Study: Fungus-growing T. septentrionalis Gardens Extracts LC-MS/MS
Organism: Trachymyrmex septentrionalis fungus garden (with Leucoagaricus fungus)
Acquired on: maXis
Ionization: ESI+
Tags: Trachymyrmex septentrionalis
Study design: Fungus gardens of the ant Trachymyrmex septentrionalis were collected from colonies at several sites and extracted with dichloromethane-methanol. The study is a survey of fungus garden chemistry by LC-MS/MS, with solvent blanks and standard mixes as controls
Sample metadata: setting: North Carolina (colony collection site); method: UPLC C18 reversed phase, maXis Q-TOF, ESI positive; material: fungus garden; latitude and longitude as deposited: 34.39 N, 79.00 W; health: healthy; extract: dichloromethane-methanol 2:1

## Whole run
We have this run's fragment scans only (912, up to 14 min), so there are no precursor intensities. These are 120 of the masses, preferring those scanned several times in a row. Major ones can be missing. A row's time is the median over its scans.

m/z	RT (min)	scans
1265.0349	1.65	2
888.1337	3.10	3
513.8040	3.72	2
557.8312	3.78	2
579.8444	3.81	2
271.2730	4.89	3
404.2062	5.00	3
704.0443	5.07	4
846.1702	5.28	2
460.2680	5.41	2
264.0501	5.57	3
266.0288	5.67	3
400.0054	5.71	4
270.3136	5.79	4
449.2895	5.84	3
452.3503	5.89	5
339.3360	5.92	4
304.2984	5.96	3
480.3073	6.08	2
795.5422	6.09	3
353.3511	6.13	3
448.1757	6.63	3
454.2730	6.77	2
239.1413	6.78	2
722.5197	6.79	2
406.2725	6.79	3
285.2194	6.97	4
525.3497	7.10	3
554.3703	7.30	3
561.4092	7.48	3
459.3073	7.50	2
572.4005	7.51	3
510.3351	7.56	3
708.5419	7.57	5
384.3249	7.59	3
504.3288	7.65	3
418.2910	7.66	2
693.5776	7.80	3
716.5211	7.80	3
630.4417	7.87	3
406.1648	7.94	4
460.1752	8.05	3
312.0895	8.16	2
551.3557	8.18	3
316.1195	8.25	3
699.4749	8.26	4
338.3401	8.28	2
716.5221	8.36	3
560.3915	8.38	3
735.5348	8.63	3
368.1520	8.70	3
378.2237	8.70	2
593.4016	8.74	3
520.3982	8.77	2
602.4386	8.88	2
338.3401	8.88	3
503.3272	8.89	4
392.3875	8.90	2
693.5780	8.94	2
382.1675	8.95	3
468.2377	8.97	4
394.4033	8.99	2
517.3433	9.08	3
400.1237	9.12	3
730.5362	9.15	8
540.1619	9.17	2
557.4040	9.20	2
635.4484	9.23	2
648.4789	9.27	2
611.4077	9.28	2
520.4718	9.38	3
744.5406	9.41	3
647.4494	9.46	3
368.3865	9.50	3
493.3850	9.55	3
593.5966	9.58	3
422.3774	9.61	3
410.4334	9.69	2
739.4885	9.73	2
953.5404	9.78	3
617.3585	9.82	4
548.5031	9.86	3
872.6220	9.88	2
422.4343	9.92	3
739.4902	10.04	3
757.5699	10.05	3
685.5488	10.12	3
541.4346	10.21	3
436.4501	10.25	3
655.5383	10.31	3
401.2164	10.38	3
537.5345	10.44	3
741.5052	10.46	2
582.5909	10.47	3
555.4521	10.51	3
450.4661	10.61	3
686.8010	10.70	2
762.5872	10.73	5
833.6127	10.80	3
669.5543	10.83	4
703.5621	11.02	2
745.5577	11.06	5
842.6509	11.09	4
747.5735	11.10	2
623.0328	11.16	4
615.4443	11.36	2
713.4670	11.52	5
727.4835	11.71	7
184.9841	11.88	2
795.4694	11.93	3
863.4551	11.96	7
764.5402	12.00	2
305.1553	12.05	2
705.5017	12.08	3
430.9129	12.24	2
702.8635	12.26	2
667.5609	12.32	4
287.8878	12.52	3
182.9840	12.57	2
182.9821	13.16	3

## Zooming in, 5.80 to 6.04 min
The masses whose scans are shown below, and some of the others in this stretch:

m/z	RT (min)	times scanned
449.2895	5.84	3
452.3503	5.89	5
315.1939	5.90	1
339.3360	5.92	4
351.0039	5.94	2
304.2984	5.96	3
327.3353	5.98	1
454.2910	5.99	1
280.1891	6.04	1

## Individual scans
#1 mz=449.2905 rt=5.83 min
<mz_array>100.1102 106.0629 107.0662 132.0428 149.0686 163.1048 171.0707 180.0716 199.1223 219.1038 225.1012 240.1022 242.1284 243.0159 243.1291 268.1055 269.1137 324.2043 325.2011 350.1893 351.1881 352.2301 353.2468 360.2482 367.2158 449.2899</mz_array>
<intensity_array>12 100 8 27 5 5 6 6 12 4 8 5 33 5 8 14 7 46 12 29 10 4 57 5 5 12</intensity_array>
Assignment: Best ion formula, uncertain: C27H37N4O2+. This scan alone may not settle the call.

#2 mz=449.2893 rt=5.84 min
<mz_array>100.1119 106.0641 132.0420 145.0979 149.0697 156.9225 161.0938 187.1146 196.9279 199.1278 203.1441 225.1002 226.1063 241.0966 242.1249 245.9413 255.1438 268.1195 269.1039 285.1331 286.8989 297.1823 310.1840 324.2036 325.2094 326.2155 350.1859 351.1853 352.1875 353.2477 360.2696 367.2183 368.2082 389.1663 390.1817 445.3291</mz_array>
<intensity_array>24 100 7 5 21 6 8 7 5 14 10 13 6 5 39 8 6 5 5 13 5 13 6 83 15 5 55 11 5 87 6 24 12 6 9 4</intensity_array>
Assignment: Likely O=C(Nc1ccc(Cc2ccc(NC(=O)NC3CCCCC3)cc2)cc1)NC1CCCCC1 (C27H36N4O2, [M+H]+). Confidence 0.71. Likely class: Benzene and substituted derivatives.
Chance of each structure for C27H36N4O2 [M+H]+:
O=C(Nc1ccc(Cc2ccc(NC(=O)NC3CCCCC3)cc2)cc1)NC1CCCCC1, p=71%
not listed, p=29%

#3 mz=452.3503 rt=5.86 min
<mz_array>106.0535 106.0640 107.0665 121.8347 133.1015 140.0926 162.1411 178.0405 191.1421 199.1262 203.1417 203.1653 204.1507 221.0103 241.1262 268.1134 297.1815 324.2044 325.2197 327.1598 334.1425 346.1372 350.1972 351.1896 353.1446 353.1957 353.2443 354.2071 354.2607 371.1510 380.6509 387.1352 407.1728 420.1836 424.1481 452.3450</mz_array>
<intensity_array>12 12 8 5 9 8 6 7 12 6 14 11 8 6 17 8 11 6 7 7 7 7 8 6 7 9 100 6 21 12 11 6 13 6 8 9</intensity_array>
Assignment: Best ion formula, uncertain: C30H46NO2+. This scan alone may not settle the call.

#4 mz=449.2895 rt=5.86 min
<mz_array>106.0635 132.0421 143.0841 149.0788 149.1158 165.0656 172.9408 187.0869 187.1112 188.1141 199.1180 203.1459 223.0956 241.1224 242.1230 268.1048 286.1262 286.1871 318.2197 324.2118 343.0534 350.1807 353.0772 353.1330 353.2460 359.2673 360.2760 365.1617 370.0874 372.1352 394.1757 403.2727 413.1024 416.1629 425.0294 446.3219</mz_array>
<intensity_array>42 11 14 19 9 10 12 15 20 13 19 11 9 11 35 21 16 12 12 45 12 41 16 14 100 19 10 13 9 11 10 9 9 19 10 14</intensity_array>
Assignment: Likely O=C(Nc1ccc(Cc2ccc(NC(=O)NC3CCCCC3)cc2)cc1)NC1CCCCC1 (C27H36N4O2, [M+H]+). Much of the strong signal is not assigned to this ion.

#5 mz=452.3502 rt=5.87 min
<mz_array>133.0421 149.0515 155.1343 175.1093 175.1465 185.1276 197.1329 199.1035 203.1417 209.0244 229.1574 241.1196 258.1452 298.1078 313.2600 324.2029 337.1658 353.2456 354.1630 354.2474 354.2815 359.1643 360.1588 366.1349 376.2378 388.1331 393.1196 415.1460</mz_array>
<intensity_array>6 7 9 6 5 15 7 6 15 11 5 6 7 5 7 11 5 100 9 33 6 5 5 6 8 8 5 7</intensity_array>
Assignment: Best ion formula, uncertain: C30H46NO2+. This scan alone may not settle the call. Confidence 0.78.

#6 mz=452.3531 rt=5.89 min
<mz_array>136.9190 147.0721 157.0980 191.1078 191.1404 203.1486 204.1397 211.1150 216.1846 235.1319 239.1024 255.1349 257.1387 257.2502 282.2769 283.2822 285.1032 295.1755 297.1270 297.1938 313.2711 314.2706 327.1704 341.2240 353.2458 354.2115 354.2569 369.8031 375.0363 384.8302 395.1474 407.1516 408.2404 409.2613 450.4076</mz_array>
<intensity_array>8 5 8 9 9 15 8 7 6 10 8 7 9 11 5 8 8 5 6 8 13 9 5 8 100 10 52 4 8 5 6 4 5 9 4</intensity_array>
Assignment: Best ion formula, uncertain: C30H46NO2+. This scan alone may not settle the call. Confidence 0.76.

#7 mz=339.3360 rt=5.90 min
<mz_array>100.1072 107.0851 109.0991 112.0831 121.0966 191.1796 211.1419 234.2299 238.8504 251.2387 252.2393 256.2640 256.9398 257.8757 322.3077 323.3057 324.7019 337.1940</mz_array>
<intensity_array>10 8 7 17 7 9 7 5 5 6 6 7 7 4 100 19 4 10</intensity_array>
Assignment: The ion is C21H43N2O+.

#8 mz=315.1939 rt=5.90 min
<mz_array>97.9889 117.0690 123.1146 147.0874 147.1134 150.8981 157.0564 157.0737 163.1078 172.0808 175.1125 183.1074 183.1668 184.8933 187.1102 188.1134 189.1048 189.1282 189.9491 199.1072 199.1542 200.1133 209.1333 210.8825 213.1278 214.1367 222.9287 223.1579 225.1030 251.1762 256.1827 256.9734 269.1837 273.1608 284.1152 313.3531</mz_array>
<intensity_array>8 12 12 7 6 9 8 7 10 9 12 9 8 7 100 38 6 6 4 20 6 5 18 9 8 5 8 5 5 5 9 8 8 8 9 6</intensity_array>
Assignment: The ion is C20H27O3+.

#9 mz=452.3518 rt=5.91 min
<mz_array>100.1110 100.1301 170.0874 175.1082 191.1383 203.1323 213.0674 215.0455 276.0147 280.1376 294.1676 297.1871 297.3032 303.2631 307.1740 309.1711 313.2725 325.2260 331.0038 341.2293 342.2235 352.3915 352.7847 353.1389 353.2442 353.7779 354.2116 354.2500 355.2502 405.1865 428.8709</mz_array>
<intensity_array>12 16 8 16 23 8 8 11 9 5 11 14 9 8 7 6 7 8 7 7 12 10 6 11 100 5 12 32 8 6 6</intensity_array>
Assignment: Best ion formula, uncertain: C30H46NO2+. This scan alone may not settle the call. Much of the strong signal is not assigned to this ion.

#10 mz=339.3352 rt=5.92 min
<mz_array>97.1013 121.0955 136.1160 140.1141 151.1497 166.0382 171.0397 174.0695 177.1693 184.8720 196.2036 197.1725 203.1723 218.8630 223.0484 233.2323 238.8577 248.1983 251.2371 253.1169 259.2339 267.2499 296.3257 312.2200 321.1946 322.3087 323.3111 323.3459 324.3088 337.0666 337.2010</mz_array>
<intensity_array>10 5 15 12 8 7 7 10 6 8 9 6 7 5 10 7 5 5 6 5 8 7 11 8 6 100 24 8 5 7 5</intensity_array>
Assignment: Likely formula C21H42N2O ([M+H]+, ion C21H43N2O+). Confidence 0.94. Likely class: Fatty Acyls.

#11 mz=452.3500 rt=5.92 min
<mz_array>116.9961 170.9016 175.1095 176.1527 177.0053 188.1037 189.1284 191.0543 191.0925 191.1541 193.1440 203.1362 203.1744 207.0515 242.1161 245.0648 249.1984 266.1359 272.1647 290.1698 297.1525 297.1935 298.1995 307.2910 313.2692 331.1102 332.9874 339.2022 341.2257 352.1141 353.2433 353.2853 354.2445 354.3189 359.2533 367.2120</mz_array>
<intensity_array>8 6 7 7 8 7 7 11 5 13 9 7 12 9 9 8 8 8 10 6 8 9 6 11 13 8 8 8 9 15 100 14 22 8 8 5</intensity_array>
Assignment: Best ion formula, uncertain: C30H46NO2+. This scan alone may not settle the call. Much of the strong signal is not assigned to this ion.

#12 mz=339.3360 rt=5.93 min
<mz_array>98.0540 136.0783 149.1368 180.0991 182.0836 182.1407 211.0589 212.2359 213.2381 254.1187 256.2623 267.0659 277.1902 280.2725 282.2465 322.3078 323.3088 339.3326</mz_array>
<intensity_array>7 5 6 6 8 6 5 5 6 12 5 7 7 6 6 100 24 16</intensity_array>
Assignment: The ion is C21H43N2O+. This scan alone may not settle the call.

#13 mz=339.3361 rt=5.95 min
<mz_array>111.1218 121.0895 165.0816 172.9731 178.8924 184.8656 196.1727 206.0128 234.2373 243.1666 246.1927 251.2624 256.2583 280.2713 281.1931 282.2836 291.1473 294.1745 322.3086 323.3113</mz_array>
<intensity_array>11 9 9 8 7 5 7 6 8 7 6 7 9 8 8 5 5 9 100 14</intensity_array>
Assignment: A weak lead: FA 18:1 amide of 1,3-diaminopropane, C21H42N2O, [M+H]+. Confidence 0.57.

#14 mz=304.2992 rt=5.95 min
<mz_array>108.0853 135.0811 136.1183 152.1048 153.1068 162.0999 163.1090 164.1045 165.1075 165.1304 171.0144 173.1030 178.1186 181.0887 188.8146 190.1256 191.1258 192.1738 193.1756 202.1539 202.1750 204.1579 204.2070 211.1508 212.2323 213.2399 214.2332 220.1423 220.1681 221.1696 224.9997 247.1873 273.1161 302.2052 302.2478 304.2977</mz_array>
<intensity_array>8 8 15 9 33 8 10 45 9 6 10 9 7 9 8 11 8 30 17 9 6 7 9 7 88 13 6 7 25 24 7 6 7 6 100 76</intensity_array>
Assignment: Best ion formula, uncertain: C21H38N+. Much of the strong signal is not assigned to this ion.

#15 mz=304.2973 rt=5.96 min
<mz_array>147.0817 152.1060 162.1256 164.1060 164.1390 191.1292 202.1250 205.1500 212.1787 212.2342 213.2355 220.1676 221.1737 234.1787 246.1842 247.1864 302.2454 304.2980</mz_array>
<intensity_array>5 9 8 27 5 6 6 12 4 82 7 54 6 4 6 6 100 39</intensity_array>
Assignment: Best ion formula, uncertain: C21H38N+. This scan alone may not settle the call. Much of the strong signal is not assigned to this ion.

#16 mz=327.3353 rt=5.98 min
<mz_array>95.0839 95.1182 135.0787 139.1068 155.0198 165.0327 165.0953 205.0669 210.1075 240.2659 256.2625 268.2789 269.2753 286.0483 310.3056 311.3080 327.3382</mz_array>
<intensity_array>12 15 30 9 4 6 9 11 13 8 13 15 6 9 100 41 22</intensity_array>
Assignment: Likely formula C20H42N2O ([M+H]+, ion C20H43N2O+).

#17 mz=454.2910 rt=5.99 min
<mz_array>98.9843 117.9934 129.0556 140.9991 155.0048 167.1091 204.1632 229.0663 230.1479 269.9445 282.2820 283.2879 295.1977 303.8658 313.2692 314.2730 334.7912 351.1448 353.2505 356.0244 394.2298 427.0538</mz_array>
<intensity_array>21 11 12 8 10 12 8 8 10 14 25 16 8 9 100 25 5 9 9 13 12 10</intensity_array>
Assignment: Likely formula C21H44NO7P ([M+H]+, ion C21H45NO7P+).

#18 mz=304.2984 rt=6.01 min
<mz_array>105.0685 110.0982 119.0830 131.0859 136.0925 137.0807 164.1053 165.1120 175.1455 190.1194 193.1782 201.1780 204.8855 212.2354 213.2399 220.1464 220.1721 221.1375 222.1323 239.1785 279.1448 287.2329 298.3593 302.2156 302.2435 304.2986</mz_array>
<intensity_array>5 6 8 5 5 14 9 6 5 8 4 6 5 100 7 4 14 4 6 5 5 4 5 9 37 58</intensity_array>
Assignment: Best ion formula, uncertain: C21H38N+.

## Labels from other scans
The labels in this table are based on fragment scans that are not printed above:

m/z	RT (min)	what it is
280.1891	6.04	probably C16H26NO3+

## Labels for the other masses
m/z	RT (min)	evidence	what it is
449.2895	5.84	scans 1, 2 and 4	likely O=C(Nc1ccc(Cc2ccc(NC(=O)NC3CCCCC3)cc2)cc1)NC1CCCCC1, C27H36N4O2 [M+H]+, usually a lab contaminant
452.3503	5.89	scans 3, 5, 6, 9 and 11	tentatively C30H46NO2+
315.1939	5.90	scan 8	probably C20H27O3+
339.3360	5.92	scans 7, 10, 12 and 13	tentatively FA 18:1 amide of 1,3-diaminopropane, C21H42N2O [M+H]+
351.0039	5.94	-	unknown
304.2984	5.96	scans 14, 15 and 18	tentatively C21H38N+ (the spectrum may be mixed)
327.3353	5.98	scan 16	probably C20H42N2O [M+H]+
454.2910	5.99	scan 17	probably C21H44NO7P [M+H]+